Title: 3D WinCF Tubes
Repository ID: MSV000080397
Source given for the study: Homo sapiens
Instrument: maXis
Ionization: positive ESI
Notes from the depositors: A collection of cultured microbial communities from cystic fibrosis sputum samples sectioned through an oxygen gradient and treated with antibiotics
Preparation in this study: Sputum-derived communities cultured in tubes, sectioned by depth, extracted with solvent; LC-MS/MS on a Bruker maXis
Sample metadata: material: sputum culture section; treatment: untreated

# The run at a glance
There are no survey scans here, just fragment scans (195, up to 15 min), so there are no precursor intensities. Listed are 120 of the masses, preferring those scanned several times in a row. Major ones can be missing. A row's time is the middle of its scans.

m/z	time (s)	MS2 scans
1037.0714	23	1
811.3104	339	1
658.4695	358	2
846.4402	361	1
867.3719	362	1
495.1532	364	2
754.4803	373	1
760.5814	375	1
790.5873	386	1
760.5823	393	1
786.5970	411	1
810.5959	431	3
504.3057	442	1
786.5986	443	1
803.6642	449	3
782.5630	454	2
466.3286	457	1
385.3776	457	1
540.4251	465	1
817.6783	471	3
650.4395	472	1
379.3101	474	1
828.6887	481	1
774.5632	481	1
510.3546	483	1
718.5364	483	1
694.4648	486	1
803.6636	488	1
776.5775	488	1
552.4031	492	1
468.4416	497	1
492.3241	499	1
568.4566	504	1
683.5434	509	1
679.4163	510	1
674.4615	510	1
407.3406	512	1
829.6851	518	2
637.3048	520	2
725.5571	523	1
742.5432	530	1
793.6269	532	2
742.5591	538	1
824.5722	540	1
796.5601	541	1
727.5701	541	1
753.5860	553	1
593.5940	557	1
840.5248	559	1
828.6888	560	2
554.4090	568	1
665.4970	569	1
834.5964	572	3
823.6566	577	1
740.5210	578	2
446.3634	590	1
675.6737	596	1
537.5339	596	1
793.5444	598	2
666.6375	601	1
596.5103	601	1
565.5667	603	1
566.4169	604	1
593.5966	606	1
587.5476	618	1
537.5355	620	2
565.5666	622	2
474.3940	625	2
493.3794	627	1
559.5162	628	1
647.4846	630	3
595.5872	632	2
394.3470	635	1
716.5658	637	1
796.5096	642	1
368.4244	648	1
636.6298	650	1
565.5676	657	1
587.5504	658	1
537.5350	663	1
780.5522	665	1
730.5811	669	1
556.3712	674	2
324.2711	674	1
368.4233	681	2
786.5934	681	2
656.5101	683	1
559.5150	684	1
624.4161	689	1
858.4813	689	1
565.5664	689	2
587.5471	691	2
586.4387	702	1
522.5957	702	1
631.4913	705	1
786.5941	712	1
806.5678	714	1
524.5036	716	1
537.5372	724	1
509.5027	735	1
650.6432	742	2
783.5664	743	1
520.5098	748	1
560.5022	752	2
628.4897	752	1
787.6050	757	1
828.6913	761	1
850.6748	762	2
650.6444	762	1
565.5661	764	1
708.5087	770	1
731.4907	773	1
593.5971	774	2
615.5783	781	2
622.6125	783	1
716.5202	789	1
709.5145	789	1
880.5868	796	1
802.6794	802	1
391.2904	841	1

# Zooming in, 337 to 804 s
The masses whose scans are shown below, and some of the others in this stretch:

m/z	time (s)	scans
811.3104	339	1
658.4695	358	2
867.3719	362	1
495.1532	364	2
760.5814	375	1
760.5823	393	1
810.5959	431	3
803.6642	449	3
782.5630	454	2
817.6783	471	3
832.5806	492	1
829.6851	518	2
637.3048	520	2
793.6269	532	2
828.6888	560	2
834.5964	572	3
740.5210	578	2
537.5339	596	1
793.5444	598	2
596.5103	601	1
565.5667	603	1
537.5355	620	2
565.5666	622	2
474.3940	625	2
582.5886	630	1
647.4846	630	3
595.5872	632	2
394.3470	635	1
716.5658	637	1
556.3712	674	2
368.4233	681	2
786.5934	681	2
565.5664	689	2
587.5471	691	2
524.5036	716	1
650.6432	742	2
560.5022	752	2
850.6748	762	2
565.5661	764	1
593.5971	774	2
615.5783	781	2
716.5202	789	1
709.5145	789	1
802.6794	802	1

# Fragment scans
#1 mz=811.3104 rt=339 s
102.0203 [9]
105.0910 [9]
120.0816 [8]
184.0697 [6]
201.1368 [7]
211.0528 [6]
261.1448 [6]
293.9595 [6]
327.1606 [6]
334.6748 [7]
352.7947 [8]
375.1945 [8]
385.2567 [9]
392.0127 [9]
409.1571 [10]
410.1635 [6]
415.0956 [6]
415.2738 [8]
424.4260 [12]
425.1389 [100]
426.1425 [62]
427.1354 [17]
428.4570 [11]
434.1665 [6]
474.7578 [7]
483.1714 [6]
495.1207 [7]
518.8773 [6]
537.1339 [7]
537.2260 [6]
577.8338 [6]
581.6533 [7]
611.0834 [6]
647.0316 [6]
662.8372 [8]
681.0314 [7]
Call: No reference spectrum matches. Formula: undetermined. By mass alone: 120.0816 C8H10N+, 105.0910 C5H13O2+.

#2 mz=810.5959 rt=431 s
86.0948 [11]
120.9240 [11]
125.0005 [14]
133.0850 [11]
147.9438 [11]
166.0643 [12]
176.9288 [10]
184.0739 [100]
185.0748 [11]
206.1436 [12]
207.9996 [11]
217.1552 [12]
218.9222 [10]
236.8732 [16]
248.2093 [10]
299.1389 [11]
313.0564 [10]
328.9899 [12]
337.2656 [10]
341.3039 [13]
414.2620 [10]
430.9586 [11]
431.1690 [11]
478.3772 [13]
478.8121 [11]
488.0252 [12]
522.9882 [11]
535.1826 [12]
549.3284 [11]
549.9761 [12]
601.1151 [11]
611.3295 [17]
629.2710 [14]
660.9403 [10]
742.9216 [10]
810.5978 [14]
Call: Probably PC 38:4, C46H84NO8P, as [M+H]+.

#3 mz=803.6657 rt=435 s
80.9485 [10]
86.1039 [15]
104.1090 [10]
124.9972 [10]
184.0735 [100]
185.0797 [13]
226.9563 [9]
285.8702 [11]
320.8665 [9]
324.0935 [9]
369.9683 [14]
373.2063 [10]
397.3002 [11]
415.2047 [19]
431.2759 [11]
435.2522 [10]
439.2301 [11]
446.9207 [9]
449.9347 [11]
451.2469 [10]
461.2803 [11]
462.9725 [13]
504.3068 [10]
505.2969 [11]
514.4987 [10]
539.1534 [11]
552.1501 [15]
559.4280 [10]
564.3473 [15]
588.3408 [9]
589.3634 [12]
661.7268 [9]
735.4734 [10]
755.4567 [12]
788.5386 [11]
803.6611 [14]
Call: Probably SM 40:0;O4, C45H93N2O8P, as [M+H-H2O]+.

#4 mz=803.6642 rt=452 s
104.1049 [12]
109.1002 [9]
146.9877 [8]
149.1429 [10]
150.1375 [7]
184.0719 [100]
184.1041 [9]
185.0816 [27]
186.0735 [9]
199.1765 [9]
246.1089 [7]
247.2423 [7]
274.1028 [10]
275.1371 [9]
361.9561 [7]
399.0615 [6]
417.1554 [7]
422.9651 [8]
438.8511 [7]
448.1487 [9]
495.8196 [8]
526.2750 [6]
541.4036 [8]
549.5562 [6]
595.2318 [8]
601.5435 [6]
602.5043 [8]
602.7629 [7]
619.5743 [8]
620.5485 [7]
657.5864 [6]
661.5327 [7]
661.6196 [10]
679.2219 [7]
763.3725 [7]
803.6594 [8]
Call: Probably SM 40:0;O4, C45H93N2O8P, as [M+H-H2O]+. Estimated probability 0.74.
Peak assignments:
  109.1002: C8H13+
  246.1089: C7H21NO6P+
  247.2423: C18H31+
  274.1028: C8H21NO7P+
  549.5562: C37H73O2+
  803.6594: C45H92N2O7P+ (precursor)

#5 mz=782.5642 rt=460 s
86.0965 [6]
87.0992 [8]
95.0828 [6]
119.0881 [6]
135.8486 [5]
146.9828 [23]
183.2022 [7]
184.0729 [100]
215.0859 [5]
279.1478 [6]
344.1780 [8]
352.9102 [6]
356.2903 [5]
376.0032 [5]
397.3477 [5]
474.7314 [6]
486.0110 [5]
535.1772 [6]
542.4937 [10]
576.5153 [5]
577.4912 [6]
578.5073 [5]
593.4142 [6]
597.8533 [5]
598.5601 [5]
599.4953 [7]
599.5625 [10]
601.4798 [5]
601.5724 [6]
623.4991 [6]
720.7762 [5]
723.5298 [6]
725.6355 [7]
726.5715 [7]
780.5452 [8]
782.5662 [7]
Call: Tentative composition C42H82NNaO8P+. Estimated probability 0.66. Class: Glycerophospholipids.
Peak assignments:
  86.0965: C5H12N+
  146.9828: C4H4O4P+
  215.0859: C17H11+
  356.2903: C22H39NNaO+
  397.3477: C28H45O+
  601.4798: C36H66NaO5+
  601.5724: C37H77O5+
  782.5662: C42H82NNaO8P+ (precursor)

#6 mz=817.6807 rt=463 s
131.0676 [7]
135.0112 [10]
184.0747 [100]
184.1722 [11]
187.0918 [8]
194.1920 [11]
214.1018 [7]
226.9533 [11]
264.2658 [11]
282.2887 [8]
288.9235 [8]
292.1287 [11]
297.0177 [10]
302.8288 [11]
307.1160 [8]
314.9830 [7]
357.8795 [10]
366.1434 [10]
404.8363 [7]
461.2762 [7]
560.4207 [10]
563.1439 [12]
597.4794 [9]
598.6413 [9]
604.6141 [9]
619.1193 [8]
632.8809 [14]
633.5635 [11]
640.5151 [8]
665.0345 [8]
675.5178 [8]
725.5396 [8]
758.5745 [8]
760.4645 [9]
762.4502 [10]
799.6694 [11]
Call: A weak lead: PC O-38:2, C46H90NO7P, [M+NH4]+. Estimated probability 0.69.
Peak assignments:
  264.2658: C18H34N+
  292.1287: C12H23NO5P+
  799.6694: C46H92N2O6P+ (H2O lost)

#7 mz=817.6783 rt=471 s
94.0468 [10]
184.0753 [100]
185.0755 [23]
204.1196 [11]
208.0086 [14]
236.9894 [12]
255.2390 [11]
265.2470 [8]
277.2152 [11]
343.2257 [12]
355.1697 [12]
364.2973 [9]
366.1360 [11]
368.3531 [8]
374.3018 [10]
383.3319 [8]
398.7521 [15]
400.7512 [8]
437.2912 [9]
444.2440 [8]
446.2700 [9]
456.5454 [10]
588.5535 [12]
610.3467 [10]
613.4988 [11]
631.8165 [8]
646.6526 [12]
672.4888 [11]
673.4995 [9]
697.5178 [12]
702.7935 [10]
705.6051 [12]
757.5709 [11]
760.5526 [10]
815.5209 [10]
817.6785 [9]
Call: A weak lead: PC O-38:2, C46H90NO7P, [M+NH4]+.

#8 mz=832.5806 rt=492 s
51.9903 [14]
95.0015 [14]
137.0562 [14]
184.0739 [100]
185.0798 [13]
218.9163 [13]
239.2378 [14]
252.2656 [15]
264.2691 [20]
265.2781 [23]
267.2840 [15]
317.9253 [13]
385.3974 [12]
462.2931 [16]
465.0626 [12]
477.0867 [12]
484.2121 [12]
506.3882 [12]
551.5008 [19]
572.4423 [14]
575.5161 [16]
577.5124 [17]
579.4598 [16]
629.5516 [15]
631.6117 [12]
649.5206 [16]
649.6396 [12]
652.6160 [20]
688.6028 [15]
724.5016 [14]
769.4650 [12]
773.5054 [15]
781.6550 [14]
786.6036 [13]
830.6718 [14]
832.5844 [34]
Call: Tentative composition C46H84NNaO8P+. Estimated probability 0.84. Class: Glycerophospholipids. This ion alone may not settle the call.
Peak assignments:
  137.0562: C6H10NaO2+
  239.2378: C16H31O+
  252.2656: C17H34N+
  264.2691: C18H34N+
  629.5516: C41H73O4+
  649.5206: C43H69O4+
  773.5054: C43H75NaO8P+ (C3H9N lost)
  832.5844: C46H84NNaO8P+ (precursor)

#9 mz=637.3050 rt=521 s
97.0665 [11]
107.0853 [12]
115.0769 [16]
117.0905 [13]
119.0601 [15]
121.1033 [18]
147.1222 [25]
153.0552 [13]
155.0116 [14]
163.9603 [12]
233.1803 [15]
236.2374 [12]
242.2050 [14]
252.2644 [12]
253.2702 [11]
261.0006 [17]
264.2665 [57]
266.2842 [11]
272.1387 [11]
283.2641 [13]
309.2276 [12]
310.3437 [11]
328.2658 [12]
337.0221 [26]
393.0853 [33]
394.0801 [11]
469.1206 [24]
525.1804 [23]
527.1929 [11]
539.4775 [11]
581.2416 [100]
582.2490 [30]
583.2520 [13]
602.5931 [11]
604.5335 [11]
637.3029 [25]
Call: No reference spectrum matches. Formula: undetermined. Neutral losses: C4H8 to 581.2416. By mass alone: 147.1222 C5H15N4O+, 107.0853 C8H11+.

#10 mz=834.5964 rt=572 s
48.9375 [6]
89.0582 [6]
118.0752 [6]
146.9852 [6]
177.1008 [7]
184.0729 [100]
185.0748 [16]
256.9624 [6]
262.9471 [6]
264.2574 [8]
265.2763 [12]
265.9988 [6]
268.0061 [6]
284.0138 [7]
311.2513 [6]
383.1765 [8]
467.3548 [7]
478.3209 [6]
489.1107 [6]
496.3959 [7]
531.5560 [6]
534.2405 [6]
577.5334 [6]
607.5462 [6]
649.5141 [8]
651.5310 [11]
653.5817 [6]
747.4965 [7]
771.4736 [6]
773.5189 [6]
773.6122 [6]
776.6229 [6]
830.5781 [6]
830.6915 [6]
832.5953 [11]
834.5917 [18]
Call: Probably PC 40:6, C48H84NO8P, as [M+H]+. Estimated probability 0.74.
Peak assignments:
  496.3959: C29H54NO5+
  607.5462: C42H71O2+
  747.4965: C43H72O8P+ (C5H13N lost)
  834.5917: C48H85NO8P+ (precursor)

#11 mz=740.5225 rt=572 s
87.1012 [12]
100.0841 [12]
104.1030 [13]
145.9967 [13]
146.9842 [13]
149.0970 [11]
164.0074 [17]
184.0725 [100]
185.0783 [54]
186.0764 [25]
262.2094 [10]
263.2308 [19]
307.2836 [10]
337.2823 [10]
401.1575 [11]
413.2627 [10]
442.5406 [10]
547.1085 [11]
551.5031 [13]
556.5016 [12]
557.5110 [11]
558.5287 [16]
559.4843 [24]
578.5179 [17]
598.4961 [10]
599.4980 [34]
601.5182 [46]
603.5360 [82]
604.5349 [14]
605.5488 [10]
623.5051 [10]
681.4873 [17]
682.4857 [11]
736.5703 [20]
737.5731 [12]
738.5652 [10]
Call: Tentative composition C41H75NO8P+. Estimated probability 0.85. Class: Glycerophospholipids.
Peak assignments:
  146.9842: C4H4O4P+
  413.2627: C19H42O7P+
  551.5031: C35H67O4+
  557.5110: C34H69O5+
  598.4961: C35H69NO4P+
  599.4980: C39H67O4+
  601.5182: C39H69O4+
  603.5360: C39H71O4+
  605.5488: C39H73O4+
  681.4873: C39H70O7P+ (C2H5NO lost)

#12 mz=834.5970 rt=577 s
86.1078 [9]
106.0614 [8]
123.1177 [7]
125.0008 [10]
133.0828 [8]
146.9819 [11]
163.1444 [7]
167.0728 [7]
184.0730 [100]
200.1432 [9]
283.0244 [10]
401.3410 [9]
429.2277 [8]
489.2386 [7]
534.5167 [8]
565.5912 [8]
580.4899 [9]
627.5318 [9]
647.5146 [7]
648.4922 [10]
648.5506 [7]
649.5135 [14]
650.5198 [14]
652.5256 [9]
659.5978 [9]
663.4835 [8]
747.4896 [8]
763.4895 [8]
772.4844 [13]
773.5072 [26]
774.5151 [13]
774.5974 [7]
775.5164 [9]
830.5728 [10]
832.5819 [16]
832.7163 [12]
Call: Probably PC 40:6, C48H84NO8P, as [M+H]+. Estimated probability 0.80.
Peak assignments:
  123.1177: C9H15+
  125.0008: C2H6O4P+
  200.1432: C14H18N+
  401.3410: C27H45O2+
  565.5912: C38H77O2+
  580.4899: C35H66NO5+
  627.5318: C41H71O4+
  647.5146: C40H72O4P+
  648.4922: C35H71NO7P+
  650.5198: C39H73NO4P+
  659.5978: C43H79O4+
  747.4896: C43H72O8P+ (C5H13N lost)

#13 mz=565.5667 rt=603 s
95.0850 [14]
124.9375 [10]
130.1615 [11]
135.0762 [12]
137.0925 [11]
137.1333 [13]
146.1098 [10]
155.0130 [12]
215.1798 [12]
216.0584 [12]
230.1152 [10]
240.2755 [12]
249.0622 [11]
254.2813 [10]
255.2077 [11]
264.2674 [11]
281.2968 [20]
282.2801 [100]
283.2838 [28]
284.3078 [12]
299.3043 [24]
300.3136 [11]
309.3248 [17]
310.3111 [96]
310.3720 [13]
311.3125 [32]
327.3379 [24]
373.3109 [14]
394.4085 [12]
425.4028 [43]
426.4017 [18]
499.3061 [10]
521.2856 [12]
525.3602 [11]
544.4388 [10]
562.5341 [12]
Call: Tentative composition C36H73N2O2+. Estimated probability 0.57.
Peak assignments:
  95.0850: C7H11+
  137.1333: C10H17+
  215.1798: C16H23+
  254.2813: C17H36N+
  264.2674: C18H34N+
  282.2801: C18H36NO+
  299.3043: C18H39N2O+
  309.3248: C20H41N2+
  310.3111: C20H40NO+
  327.3379: C20H43N2O+
Chance of each structure for C36H72N2O2 [M+H]+:
  0.29 N-[2-(hexadecanoylamino)ethyl]octadecanamide, CCCCCCCCCCCCCCCCCC(=O)NCCNC(=O)CCCCCCCCCCCCCCC
  0.07 N-[4-(hexadecanoylamino)butyl]hexadecanamide, CCCCCCCCCCCCCCCC(=O)NCCCCNC(=O)CCCCCCCCCCCCCCC
  0.64 not listed

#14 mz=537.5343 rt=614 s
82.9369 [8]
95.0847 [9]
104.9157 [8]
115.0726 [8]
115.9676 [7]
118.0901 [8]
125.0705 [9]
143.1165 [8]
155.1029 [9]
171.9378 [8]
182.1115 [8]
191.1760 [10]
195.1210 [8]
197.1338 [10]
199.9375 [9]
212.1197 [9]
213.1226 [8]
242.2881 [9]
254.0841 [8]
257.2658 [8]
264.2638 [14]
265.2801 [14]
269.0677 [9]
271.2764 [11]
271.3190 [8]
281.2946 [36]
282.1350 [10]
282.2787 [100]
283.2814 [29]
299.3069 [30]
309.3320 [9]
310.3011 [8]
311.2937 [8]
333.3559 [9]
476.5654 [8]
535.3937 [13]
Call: Ion C34H69N2O2+, likely [M+H]+ of C34H68N2O2; structure open. A better scan would help confirm this. Estimated probability 0.91.
Peak assignments:
  95.0847: C7H11+
  125.0705: C6H9N2O+
  143.1165: C7H15N2O+
  191.1760: C9H23N2O2+
  281.2946: C18H37N2+
  282.2787: C18H36NO+
  299.3069: C18H39N2O+
  311.2937: C20H39O2+
Chance of each structure for C34H68N2O2 [M+H]+:
  0.32 N-[2-(hexadecanoylamino)ethyl]hexadecanamide, CCCCCCCCCCCCCCCC(=O)NCCNC(=O)CCCCCCCCCCCCCCC
  0.68 not listed

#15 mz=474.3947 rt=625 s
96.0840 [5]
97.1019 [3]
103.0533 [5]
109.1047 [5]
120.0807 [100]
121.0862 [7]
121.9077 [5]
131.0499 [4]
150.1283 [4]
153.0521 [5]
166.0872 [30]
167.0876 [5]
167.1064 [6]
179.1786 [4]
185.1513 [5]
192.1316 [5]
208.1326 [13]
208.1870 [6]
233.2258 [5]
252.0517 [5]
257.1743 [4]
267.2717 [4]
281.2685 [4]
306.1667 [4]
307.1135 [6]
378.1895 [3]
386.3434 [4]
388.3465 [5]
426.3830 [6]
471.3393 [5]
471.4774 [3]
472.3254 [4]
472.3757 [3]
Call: Composition C30H52NO3+; not identified further. A better scan would help confirm this. Estimated probability 0.95.
Peak assignments:
  103.0533: C8H7+
  120.0807: C8H10N+
  131.0499: C9H7O+
  167.1064: C10H15O2+
  179.1786: C13H23+
  208.1326: C12H18NO2+
  233.2258: C17H29+

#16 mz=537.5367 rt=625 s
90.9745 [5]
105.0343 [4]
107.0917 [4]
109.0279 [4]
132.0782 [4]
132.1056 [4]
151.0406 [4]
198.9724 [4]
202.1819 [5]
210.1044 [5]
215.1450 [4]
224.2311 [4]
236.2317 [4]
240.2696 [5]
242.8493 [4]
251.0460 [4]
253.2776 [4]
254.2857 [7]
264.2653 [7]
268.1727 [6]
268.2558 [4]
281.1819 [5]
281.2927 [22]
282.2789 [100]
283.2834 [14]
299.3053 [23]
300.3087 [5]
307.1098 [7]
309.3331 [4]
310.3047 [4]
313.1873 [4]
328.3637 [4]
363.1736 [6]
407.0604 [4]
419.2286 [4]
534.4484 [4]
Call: Tentatively N-[2-(hexadecanoylamino)ethyl]hexadecanamide, CCCCCCCCCCCCCCCC(=O)NCCNC(=O)CCCCCCCCCCCCCCC or a related isomer (C34H68N2O2, [M+H]+). A better scan would help confirm this. Estimated probability 0.50.
Peak assignments:
  109.0279: C6H5O2+
  240.2696: C16H34N+
  281.2927: C18H37N2+
  282.2789: C18H36NO+
  299.3053: C18H39N2O+
Chance of each structure for C34H68N2O2 [M+H]+:
  0.32 N-[2-(hexadecanoylamino)ethyl]hexadecanamide, CCCCCCCCCCCCCCCC(=O)NCCNC(=O)CCCCCCCCCCCCCCC
  0.68 not listed

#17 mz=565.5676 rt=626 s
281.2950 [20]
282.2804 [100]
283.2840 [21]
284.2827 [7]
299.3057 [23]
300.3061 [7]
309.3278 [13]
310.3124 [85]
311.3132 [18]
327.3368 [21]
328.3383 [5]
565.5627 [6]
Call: Likely N-[2-(hexadecanoylamino)ethyl]octadecanamide, CCCCCCCCCCCCCCCCCC(=O)NCCNC(=O)CCCCCCCCCCCCCCC or a close isomer (C36H72N2O2, [M+H]+). Estimated probability 0.72.
Peak assignments:
  281.2950: C18H37N2+
  282.2804: C18H36NO+
  299.3057: C18H39N2O+
  309.3278: C20H41N2+
  327.3368: C20H43N2O+
  565.5627: C36H73N2O2+ (precursor)

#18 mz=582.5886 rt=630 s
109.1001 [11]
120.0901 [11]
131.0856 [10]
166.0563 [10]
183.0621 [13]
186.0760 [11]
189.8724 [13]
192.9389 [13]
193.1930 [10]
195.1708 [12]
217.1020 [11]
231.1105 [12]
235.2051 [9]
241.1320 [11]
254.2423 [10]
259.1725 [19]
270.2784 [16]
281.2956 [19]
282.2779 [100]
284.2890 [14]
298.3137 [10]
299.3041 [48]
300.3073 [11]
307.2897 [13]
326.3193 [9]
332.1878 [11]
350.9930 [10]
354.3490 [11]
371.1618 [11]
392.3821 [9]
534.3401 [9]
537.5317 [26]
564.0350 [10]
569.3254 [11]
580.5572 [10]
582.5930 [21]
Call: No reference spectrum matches. Formula: undetermined. Neutral losses: C2H7N to 537.5317. By mass alone: 131.0856 C10H11+.

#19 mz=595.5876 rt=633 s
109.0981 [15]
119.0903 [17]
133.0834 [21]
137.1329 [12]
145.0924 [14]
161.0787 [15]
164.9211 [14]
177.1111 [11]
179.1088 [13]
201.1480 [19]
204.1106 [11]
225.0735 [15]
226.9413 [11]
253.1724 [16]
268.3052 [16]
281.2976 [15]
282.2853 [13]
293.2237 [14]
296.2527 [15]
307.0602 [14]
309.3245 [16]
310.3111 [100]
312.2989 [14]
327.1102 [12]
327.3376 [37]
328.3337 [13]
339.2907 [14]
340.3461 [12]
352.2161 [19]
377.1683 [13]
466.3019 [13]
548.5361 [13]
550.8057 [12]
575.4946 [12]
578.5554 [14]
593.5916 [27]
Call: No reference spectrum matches. Formula: undetermined. By mass alone: 137.1329 C10H17+.

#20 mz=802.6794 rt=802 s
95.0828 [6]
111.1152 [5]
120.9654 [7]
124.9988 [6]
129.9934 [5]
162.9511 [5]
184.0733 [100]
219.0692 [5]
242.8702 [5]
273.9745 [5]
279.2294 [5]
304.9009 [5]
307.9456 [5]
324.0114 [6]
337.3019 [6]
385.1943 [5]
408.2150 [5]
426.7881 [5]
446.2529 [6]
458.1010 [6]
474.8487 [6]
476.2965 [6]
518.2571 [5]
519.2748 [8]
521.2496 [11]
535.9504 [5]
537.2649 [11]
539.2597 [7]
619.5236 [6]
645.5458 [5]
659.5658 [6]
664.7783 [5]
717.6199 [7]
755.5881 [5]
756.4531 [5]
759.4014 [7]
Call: A weak lead: SM 40:2;O2, C45H89N2O6P, [M+NH4]+. Estimated probability 0.57.
Peak assignments:
  111.1152: C8H15+
  659.5658: C39H80O5P+
  717.6199: C41H86N2O5P+ (C4H7NO lost)

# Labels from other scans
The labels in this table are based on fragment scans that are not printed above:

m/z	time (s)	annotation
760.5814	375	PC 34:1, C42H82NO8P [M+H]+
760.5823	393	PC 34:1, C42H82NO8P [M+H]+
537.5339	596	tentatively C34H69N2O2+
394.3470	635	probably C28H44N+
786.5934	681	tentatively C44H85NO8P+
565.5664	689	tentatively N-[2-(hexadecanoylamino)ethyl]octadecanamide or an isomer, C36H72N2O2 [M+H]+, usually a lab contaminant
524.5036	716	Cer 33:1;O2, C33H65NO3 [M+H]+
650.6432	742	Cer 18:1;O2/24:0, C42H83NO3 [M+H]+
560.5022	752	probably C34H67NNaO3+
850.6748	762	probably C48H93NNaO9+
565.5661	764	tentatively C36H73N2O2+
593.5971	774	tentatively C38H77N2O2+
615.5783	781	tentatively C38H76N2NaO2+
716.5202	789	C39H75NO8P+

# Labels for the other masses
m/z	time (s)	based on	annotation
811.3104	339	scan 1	unknown
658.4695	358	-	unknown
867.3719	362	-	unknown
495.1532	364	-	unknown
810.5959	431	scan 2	likely PC 38:4, C46H84NO8P [M+H]+
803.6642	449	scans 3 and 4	likely SM 40:0;O4, C45H93N2O8P [M+H-H2O]+
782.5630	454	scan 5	tentatively C42H82NNaO8P+
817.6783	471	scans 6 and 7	tentatively PC O-38:2, C46H90NO7P [M+NH4]+
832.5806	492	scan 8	tentatively C46H84NNaO8P+
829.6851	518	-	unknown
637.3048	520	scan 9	unknown
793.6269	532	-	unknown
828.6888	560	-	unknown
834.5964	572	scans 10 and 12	likely PC 40:6, C48H84NO8P [M+H]+
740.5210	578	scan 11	tentatively C41H75NO8P+
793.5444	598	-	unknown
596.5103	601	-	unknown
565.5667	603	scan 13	tentatively C36H73N2O2+
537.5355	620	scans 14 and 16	tentatively N-[2-(hexadecanoylamino)ethyl]hexadecanamide or an isomer, C34H68N2O2 [M+H]+, usually a lab contaminant
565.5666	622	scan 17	likely N-[2-(hexadecanoylamino)ethyl]octadecanamide or an isomer, C36H72N2O2 [M+H]+, usually a lab contaminant
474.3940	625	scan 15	probably C30H52NO3+
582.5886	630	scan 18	unknown
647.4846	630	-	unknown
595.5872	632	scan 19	unknown
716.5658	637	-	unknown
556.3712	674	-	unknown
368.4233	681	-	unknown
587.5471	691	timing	probably [M+Na]+ of the molecule that gives 565.5664 (tentatively N-[2-(hexadecanoylamino)ethyl]octadecanamide or an isomer), usually a lab contaminant
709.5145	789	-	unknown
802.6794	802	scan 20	tentatively SM 40:2;O2, C45H89N2O6P [M+NH4]+

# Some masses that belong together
- At 689 s, 2 masses probably come from one molecule, tentatively N-[2-(hexadecanoylamino)ethyl]octadecanamide or an isomer (C36H72N2O2), usually a lab contaminant: 565.5664 [M+H]+ and 587.5471 [M+Na]+.